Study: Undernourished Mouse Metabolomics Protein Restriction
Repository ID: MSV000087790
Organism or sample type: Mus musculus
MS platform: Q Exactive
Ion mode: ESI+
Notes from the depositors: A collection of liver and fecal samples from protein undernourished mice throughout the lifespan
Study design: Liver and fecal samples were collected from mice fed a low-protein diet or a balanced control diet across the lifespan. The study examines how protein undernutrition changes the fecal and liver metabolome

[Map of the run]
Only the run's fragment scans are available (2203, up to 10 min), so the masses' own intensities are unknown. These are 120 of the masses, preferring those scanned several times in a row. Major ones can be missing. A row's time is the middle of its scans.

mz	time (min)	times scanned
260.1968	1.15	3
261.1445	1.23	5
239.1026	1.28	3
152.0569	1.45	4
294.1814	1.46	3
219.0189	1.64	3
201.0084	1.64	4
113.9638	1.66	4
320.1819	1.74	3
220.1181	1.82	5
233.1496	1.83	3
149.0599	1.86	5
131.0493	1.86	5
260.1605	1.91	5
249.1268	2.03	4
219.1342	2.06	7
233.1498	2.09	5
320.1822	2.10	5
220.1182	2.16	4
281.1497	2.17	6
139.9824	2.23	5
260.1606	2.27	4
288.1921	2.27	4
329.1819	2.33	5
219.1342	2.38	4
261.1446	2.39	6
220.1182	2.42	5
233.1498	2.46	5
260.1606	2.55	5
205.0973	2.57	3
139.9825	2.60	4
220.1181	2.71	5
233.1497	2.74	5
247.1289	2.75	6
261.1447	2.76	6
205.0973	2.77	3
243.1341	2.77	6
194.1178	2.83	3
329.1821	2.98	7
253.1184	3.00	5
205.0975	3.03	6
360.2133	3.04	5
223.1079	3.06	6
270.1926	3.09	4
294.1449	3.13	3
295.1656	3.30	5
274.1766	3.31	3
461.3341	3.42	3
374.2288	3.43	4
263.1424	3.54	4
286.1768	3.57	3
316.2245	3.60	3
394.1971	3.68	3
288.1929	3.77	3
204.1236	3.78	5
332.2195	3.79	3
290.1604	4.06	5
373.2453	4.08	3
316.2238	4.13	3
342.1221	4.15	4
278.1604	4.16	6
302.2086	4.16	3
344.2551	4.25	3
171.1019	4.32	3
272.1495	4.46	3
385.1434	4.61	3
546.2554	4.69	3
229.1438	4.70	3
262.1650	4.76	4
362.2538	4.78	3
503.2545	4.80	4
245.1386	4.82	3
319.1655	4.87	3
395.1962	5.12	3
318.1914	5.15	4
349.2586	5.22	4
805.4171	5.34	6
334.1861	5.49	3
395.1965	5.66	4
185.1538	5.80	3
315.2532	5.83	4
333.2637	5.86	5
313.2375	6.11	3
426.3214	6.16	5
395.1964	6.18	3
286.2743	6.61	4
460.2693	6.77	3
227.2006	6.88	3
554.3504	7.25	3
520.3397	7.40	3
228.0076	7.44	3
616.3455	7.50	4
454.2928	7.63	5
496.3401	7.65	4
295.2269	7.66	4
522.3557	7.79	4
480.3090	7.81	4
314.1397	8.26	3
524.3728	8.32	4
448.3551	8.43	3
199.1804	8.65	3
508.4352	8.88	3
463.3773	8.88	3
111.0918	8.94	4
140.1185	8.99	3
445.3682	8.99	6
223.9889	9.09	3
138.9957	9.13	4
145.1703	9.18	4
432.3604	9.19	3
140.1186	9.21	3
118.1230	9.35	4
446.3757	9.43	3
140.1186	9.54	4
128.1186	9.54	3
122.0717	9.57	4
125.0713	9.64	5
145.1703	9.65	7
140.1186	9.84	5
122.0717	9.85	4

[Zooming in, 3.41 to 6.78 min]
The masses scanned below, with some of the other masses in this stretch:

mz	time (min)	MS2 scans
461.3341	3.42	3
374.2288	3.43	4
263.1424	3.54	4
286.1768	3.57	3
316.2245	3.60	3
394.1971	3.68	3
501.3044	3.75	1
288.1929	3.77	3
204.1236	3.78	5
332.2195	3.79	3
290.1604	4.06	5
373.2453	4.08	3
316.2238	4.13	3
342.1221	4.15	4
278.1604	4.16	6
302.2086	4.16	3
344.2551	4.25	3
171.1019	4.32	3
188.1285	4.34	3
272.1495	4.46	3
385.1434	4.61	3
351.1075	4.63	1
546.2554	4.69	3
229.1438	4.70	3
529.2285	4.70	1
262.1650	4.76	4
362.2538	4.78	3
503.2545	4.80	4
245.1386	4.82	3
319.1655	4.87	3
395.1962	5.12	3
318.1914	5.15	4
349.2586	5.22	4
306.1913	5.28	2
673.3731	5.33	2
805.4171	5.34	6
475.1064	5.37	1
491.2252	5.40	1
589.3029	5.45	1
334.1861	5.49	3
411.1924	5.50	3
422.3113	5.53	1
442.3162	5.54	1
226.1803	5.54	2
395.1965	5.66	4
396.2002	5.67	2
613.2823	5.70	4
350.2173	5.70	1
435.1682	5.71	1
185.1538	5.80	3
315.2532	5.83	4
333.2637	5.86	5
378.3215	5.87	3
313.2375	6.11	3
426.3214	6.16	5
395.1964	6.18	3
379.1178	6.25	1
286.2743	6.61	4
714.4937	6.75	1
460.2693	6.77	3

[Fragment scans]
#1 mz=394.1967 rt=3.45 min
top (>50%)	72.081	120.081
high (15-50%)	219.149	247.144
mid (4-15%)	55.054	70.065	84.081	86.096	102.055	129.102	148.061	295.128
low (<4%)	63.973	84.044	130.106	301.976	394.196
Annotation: Tentatively Val-Phe-Glu, CC(C)C(N)C(=O)NC(Cc1ccccc1)C(=O)NC(CCC(=O)O)C(=O)O or a related isomer (C19H27N3O6, [M+H]+). Estimated probability 0.52.
Peaks:
55.054: C4H7+
70.065: C4H8N+
72.081: C4H10N+
84.081: C5H10N+
86.096: C5H12N+
102.055: C4H8NO2+
120.081: C8H10N+
129.102: C6H13N2O+
148.061: C5H10NO4+
219.149: C13H19N2O+
247.144: C14H19N2O2+
295.128: C14H19N2O5+ (loss of C5H9NO)
394.196: C19H28N3O6+ precursor

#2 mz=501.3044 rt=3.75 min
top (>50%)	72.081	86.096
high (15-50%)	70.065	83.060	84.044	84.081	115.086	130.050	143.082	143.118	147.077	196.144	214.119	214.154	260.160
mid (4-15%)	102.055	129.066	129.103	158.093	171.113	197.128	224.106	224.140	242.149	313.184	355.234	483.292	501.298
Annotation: Best ion formula, uncertain: C22H41N6O7+. This ion alone may not settle the call. Estimated probability 0.75.
Peaks:
70.065: C4H8N+
72.081: C4H10N+
83.060: C4H7N2+
84.044: C4H6NO+
84.081: C5H10N+
86.096: C5H12N+
102.055: C4H8NO2+
115.086: C5H11N2O+
129.066: C5H9N2O2+
129.103: C6H13N2O+
130.050: C5H8NO3+
143.082: C6H11N2O2+
143.118: C7H15N2O+
147.077: C5H11N2O3+
158.093: C6H12N3O2+
171.113: C8H15N2O2+
196.144: C10H18N3O+
197.128: C10H17N2O2+
214.119: C9H16N3O3+
214.154: C10H20N3O2+
224.106: C15H14NO+
242.149: C11H20N3O3+
260.160: C11H22N3O4+
355.234: C17H31N4O4+
483.292: C22H39N6O6+ (loss of H2O)
501.298: C22H41N6O7+ precursor

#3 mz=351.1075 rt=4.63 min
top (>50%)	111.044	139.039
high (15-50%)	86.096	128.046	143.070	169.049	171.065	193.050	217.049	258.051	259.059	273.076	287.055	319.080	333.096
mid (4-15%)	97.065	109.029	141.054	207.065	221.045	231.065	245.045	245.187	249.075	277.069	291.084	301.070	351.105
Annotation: Mass differences fit H2O to 333.096, CH4O to 319.080. Low-mass fragments fit 171.065 C8H11O4+, 143.070 C7H11O3+, 139.039 C7H7O3+, 111.044 C6H7O2+, 109.029 C6H5O2+, 97.065 C6H9O+, 86.096 C5H12N+. Often a marker: 86.096 (leucine or isoleucine immonium); isomers are possible. Formula: undetermined. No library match.

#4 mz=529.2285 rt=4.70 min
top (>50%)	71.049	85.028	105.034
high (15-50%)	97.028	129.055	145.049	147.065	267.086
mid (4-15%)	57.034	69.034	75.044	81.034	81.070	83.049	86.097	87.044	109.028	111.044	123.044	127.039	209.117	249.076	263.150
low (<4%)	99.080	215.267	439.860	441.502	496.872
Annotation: Best ion formula, uncertain: C25H37O12+. Estimated probability 0.51.
Peaks:
57.034: C3H5O+
69.034: C4H5O+
71.049: C4H7O+
75.044: C3H7O2+
81.034: C5H5O+
81.070: C6H9+
83.049: C5H7O+
85.028: C4H5O2+
87.044: C4H7O2+
97.028: C5H5O2+
105.034: C7H5O+
109.028: C6H5O2+
111.044: C6H7O2+
123.044: C7H7O2+
127.039: C6H7O3+
129.055: C6H9O3+
145.049: C6H9O4+
147.065: C6H11O4+
209.117: C12H17O3+
249.076: C13H13O5+
263.150: C12H23O6+
267.086: C13H15O6+

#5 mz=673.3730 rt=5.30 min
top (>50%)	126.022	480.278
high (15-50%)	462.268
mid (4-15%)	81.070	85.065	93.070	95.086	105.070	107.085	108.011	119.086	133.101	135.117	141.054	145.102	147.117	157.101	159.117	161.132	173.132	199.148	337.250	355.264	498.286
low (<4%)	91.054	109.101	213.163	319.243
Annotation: Best ion formula, uncertain: C33H57N2O10S+. Estimated probability 0.69. Likely class: Steroids and steroid derivatives.
Peaks:
81.070: C6H9+
85.065: C5H9O+
93.070: C7H9+
95.086: C7H11+
105.070: C8H9+
107.085: C8H11+
108.011: C2H6NO2S+
119.086: C9H11+
126.022: C2H8NO3S+
133.101: C10H13+
135.117: C10H15+
141.054: C7H9O3+
145.102: C11H13+
147.117: C11H15+
157.101: C12H13+
159.117: C12H15+
161.132: C12H17+
173.132: C13H17+
199.148: C15H19+
355.264: C24H35O2+

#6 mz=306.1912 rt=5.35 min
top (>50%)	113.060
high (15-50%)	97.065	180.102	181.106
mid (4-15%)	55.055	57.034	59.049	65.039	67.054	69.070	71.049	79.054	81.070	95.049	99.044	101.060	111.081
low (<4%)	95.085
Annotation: Best ion formula, uncertain: C14H28NO6+. Estimated probability 0.59.
Peaks:
55.055: C4H7+
57.034: C3H5O+
59.049: C3H7O+
65.039: C5H5+
67.054: C5H7+
69.070: C5H9+
71.049: C4H7O+
79.054: C6H7+
81.070: C6H9+
95.049: C6H7O+
97.065: C6H9O+
99.044: C5H7O2+
101.060: C5H9O2+
111.081: C7H11O+
113.060: C6H9O2+

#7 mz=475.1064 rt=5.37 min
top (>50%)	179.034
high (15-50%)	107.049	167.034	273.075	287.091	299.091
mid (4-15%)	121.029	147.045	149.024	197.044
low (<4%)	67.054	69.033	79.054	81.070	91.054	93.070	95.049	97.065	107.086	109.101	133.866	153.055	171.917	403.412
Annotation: Low-mass fragments fit 107.049 C7H7O+. Candidate ion formulas, none certain: C23H23O9S+ 0.22. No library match.

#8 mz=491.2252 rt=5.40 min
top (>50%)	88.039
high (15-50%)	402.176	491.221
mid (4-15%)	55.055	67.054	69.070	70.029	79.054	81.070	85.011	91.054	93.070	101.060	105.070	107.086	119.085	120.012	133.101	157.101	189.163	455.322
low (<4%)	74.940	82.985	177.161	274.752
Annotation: C22H39N2O6S2+; most likely C22H38N2O6S2 as [M+H]+. No structure assigned. Estimated probability 0.73.
Peaks:
55.055: C4H7+
67.054: C5H7+
69.070: C5H9+
70.029: C3H4NO+
79.054: C6H7+
81.070: C6H9+
85.011: C4H5S+
88.039: C3H6NO2+
91.054: C7H7+
93.070: C7H9+
101.060: C5H9O2+
105.070: C8H9+
107.086: C8H11+
119.085: C9H11+
120.012: C3H6NO2S+
133.101: C10H13+
157.101: C12H13+
189.163: C14H21+
402.176: C19H32NO4S2+ (loss of C3H7NO2)
491.221: C22H39N2O6S2+ precursor

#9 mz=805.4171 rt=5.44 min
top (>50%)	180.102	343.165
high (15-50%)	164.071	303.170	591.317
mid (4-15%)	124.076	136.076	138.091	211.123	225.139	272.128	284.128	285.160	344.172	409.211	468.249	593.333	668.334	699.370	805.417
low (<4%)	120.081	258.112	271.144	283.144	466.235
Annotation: Low-mass fragments fit 138.091 C8H12NO+, 136.076 C8H10NO+, 124.076 C7H10NO+. Formula: undetermined. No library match.

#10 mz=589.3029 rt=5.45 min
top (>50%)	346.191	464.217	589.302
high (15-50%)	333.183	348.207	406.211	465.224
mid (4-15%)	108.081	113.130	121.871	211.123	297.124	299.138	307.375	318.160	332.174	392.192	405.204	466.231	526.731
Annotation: C33H41N4O6+; most likely C33H40N4O6 as [M+H]+. No structure assigned. Estimated probability 0.85. Likely class: Tetrapyrroles and derivatives.
Chance of each structure for C33H40N4O6 [M+H]+:
10% CC=C1C(=CC2=NC(=Cc3[nH]c(CC4NC(=O)C(CC)=C4C)c(C)c3CCC(=O)O)C(CCC(=O)O)=C2C)NC(=O)C1C (in silico)
90% something else
Peaks:
108.081: C7H10N+
211.123: C14H15N2+
297.124: C17H17N2O3+
318.160: C20H20N3O+
333.183: C21H23N3O+•
346.191: C22H24N3O+
348.207: C22H26N3O+
406.211: C24H28N3O3+
464.217: C26H30N3O5+
465.224: C26H31N3O5+•
589.302: C33H41N4O6+ precursor

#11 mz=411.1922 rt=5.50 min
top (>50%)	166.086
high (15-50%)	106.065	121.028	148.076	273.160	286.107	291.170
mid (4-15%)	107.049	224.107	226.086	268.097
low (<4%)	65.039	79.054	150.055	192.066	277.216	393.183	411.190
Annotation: C23H27N2O5+; most likely C23H26N2O5 as [M+H]+. No structure assigned. Estimated probability 0.84. Likely class: Benzene and substituted derivatives.
Peaks:
106.065: C7H8N+
107.049: C7H7O+
121.028: C7H5O2+
148.076: C9H10NO+
166.086: C9H12NO2+
224.107: C15H14NO+
226.086: C14H12NO2+
268.097: C16H14NO3+
273.160: C16H21N2O2+
286.107: C16H16NO4+
291.170: C16H23N2O3+
411.190: C23H27N2O5+ precursor

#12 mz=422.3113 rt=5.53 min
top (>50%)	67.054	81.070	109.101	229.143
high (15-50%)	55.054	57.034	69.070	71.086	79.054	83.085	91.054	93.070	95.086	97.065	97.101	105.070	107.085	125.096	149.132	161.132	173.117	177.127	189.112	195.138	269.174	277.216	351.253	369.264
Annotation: Probably MG 18:1;O3, C21H40O7, as [M+NH4]+. Estimated probability 0.71.
Peaks:
55.054: C4H7+
57.034: C3H5O+
67.054: C5H7+
69.070: C5H9+
71.086: C5H11+
79.054: C6H7+
81.070: C6H9+
83.085: C6H11+
91.054: C7H7+
93.070: C7H9+
95.086: C7H11+
97.065: C6H9O+
97.101: C7H13+
105.070: C8H9+
107.085: C8H11+
109.101: C8H13+
125.096: C8H13O+
149.132: C11H17+
161.132: C12H17+
173.117: C9H17O3+
177.127: C12H17O+
189.112: C9H17O4+
195.138: C12H19O2+
229.143: C12H21O4+
277.216: C18H29O2+
351.253: C21H35O4+
369.264: C21H37O5+ (loss of 2 H2O + NH3)

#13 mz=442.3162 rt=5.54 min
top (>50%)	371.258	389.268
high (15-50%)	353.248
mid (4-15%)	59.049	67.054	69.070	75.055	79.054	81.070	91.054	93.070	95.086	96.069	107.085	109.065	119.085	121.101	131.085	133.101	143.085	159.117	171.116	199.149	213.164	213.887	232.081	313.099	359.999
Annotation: Tentatively alpha-Phocaecholic acid, CC(CC(O)C(=O)O)C1CCC2C3C(O)CC4CC(O)CCC4(C)C3CC(O)C12C or a related isomer (C24H40O6, [M+NH4]+). Estimated probability 0.51. Likely class: Steroids and steroid derivatives.
Chance of each structure for C24H40O6 [M+NH4]+:
30% alpha-Phocaecholic acid, CC(CC(O)C(=O)O)C1CCC2C3C(O)CC4CC(O)CCC4(C)C3CC(O)C12C
11% CC(CC(O)C(=O)O)C1CC(O)C2C3C(O)CC4CC(O)CCC4(C)C3CCC12C
8% 1b,3a,7b-Trihydroxy-5b-cholanoic acid, CC12CCC3C(C(O)CC4CC(O)CC(O)C43C)C1CCC2C(O)CCCC(=O)O
4% CC(CCC(=O)O)C1CCC2C3C(O)CC4CC(O)CCC4(CO)C3CC(O)C12C
3% CC(CCC(=O)O)C1(O)CCC2C3C(O)CC4CC(O)CCC4(C)C3CC(O)C21C
44% something else
Peaks:
59.049: C3H7O+
67.054: C5H7+
69.070: C5H9+
79.054: C6H7+
81.070: C6H9+
91.054: C7H7+
93.070: C7H9+
95.086: C7H11+
107.085: C8H11+
109.065: C7H9O+
119.085: C9H11+
121.101: C9H13+
131.085: C10H11+
133.101: C10H13+
143.085: C11H11+
159.117: C12H15+
171.116: C13H15+
199.149: C15H19+
213.164: C16H21+
232.081: C9H14NO6+
353.248: C24H33O2+
371.258: C24H35O3+
389.268: C24H37O4+ (loss of 2 H2O + NH3)

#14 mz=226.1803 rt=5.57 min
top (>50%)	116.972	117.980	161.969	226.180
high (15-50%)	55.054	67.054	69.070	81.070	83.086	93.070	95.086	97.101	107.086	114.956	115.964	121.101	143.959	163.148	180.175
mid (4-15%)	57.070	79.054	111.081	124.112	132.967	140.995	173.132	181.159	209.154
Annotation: Best ion formula, uncertain: C13H24NO2+. Estimated probability 0.81.
Chance of each structure for C13H25NO3 [M+H-H2O]+:
11% 13-amino-13-oxotridecanoic acid, NC(=O)CCCCCCCCCCCC(=O)O (in silico)
89% something else
Peaks:
55.054: C4H7+
57.070: C4H9+
67.054: C5H7+
69.070: C5H9+
79.054: C6H7+
81.070: C6H9+
83.086: C6H11+
93.070: C7H9+
95.086: C7H11+
97.101: C7H13+
107.086: C8H11+
111.081: C7H11O+
121.101: C9H13+
124.112: C8H14N+
163.148: C12H19+ (loss of CH5NO2)
173.132: C13H17+ (loss of 2 H2O + NH3)
180.175: C12H22N+ (loss of CH2O2)
181.159: C12H21O+ (loss of CH3NO)
209.154: C13H21O2+ (loss of NH3)
226.180: C13H24NO2+ precursor

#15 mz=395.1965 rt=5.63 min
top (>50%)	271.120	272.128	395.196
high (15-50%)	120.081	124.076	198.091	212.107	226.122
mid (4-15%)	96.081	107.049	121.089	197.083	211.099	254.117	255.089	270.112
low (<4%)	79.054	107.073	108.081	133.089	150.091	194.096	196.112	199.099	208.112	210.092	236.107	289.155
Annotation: C23H27N2O4+; most likely C23H26N2O4 as [M+H]+. No structure assigned. A better scan would help confirm this. Estimated probability 0.72.
Peaks:
96.081: C6H10N+
107.049: C7H7O+
120.081: C8H10N+
124.076: C7H10NO+
198.091: C13H12NO+
212.107: C14H14NO+
226.122: C15H16NO+
254.117: C16H16NO2+
270.112: C16H16NO3+
271.120: C16H17NO3+•
272.128: C16H18NO3+
395.196: C23H27N2O4+ precursor

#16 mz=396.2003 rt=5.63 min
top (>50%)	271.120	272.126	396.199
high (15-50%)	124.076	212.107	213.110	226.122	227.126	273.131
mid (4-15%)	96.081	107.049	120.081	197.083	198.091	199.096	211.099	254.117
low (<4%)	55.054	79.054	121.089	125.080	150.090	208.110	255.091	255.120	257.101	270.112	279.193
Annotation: Low-mass fragments fit 124.076 C7H10NO+, 120.081 C8H10N+, 107.049 C7H7O+, 96.081 C6H10N+. Formula: undetermined. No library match.

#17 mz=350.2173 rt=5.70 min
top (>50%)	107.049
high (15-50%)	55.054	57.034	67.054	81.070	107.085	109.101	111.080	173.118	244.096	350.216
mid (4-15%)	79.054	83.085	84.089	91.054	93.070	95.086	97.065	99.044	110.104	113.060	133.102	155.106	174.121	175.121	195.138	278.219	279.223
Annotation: Best ion formula, uncertain: C16H32NO7+. This spectrum alone may not be enough to confirm it. Estimated probability 0.64.
Peaks:
55.054: C4H7+
57.034: C3H5O+
67.054: C5H7+
79.054: C6H7+
81.070: C6H9+
83.085: C6H11+
91.054: C7H7+
93.070: C7H9+
95.086: C7H11+
97.065: C6H9O+
99.044: C5H7O2+
107.049: C7H7O+
107.085: C8H11+
109.101: C8H13+
111.080: C7H11O+
113.060: C6H9O2+
155.106: C9H15O2+
173.118: C9H17O3+
350.216: C16H32NO7+ precursor

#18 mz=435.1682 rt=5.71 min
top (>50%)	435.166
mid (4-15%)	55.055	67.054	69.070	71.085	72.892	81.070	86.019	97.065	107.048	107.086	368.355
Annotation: Best ion formula, uncertain: C22H28ClN2O5+. Estimated probability 0.59.
Chance of each structure for C22H27ClN2O5 [M+H]+:
42% COc1cc(C=C2C(=O)NC(=O)NC2=O)cc(Cl)c1OCCCCC1CCCCC1
58% something else
Peaks:
55.055: C4H7+
67.054: C5H7+
69.070: C5H9+
71.085: C5H11+
81.070: C6H9+
97.065: C6H9O+
107.048: C7H7O+
107.086: C8H11+
435.166: C22H28ClN2O5+ precursor

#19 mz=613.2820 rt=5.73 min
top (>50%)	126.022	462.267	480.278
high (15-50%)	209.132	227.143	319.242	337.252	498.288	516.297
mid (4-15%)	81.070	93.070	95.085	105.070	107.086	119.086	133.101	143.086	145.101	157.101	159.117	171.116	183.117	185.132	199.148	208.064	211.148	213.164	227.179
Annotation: Composition C26H49N2O10S2+; not identified further. Estimated probability 0.97. Likely class: Steroids and steroid derivatives.
Peaks:
81.070: C6H9+
93.070: C7H9+
95.085: C7H11+
105.070: C8H9+
107.086: C8H11+
119.086: C9H11+
126.022: C2H8NO3S+
133.101: C10H13+
143.086: C11H11+
145.101: C11H13+
157.101: C12H13+
159.117: C12H15+
171.116: C13H15+
183.117: C14H15+
185.132: C14H17+
199.148: C15H19+
208.064: C7H14NO4S+
211.148: C16H19+
213.164: C16H21+
227.143: C16H19O+
227.179: C17H23+
516.297: C26H46NO7S+ (loss of H3NO3S)

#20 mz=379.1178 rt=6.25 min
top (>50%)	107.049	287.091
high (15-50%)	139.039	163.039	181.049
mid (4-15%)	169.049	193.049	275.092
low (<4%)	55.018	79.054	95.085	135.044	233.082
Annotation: Composition C22H19O6+; not identified further. A better scan would help confirm this. Estimated probability 0.97.
Peaks:
107.049: C7H7O+
139.039: C7H7O3+
163.039: C9H7O3+
169.049: C8H9O4+
181.049: C9H9O4+
193.049: C10H9O4+
275.092: C15H15O5+
287.091: C16H15O5+ (loss of C6H4O)

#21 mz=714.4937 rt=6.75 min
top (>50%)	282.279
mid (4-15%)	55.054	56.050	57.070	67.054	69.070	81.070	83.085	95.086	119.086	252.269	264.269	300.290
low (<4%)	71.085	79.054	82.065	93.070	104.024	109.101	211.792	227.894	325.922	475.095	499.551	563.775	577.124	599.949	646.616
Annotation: Candidate ion formulas, none certain: C42H68NO8+ 0.60. Top candidate: [M+H]+ of C42H67NO8. Assuming C42H68NO8+: fragments: 300.290 C18H38NO2+, 282.279 C18H36NO+, 264.269 C18H34N+, 252.269 C17H34N+, 119.086 C9H11+, 95.086 C7H11+, 83.085 C6H11+, 81.070 C6H9+, 69.070 C5H9+, 67.054 C5H7+, 57.070 C4H9+, 56.050 C3H6N+, 55.054 C4H7+. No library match.

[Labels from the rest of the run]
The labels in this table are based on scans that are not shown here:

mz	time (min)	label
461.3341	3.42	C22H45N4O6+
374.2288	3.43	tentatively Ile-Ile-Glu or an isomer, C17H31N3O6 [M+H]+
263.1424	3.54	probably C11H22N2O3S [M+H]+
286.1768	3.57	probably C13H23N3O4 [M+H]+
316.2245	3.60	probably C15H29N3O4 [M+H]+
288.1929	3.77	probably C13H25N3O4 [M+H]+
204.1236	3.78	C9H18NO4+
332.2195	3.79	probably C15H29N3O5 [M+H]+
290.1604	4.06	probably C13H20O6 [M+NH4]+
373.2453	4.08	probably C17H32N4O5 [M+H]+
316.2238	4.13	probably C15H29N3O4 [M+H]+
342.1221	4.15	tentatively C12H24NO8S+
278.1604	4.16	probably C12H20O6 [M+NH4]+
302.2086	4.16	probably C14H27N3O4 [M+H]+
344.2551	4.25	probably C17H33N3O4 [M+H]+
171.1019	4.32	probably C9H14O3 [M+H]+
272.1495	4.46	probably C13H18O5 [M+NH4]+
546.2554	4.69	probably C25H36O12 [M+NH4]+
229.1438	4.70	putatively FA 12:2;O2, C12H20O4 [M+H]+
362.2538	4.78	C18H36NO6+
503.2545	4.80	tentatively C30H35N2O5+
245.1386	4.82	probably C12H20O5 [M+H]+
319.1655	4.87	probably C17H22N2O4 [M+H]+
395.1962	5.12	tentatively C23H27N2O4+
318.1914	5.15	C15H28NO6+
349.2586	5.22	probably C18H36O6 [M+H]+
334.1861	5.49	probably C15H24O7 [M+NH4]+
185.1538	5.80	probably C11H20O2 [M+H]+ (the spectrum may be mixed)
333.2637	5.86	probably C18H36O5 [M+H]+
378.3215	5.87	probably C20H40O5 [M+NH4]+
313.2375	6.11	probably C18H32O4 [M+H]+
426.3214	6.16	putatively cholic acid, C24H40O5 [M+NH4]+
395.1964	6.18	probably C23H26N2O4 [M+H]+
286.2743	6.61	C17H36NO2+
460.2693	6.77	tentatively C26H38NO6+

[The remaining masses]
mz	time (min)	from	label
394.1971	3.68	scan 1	tentatively Val-Phe-Glu or an isomer, C19H27N3O6 [M+H]+
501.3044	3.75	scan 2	tentatively C22H41N6O7+
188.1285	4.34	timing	probably [M+NH4]+ of the molecule that gives 171.1019 (C9H14O3)
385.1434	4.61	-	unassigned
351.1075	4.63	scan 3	unassigned
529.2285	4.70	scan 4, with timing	probably [M+H]+ of the molecule that gives 546.2554 (C25H36O12)
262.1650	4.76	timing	probably [M+NH4]+ of the molecule that gives 245.1386 (C12H20O5)
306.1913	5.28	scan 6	tentatively C14H28NO6+
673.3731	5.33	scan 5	tentatively C33H57N2O10S+
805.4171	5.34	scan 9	unassigned
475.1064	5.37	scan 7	unassigned
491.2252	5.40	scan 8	probably C22H38N2O6S2 [M+H]+
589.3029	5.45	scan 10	probably C33H40N4O6 [M+H]+
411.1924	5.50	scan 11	probably C23H26N2O5 [M+H]+
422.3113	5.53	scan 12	likely MG 18:1;O3, C21H40O7 [M+NH4]+
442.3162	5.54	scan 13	tentatively alpha-Phocaecholic acid or an isomer, C24H40O6 [M+NH4]+
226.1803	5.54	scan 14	tentatively C13H24NO2+
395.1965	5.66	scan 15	probably C23H26N2O4 [M+H]+
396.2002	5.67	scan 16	unassigned
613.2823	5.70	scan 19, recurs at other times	C26H49N2O10S2+ (perhaps background, or a peak's tail)
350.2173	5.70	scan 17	tentatively C16H32NO7+
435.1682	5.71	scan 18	tentatively C22H28ClN2O5+
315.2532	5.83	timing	probably [M+H-H2O]+ of the molecule that gives 333.2637 (C18H36O5)
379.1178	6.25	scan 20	probably C22H19O6+
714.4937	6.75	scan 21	unassigned

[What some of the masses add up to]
- At 4.32 min, 2 masses probably come from one molecule, C9H14O3: 171.1019 [M+H]+ and 188.1285 [M+NH4]+.
- At 4.69 min, 2 masses probably come from one molecule, C25H36O12: 546.2554 [M+NH4]+ and 529.2285 [M+H]+.
- At 4.82 min, 2 masses probably come from one molecule, C12H20O5: 245.1386 [M+H]+ and 262.1650 [M+NH4]+.
- At 5.86 min, 2 masses probably come from one molecule, C18H36O5: 333.2637 [M+H]+ and 315.2532 [M+H-H2O]+.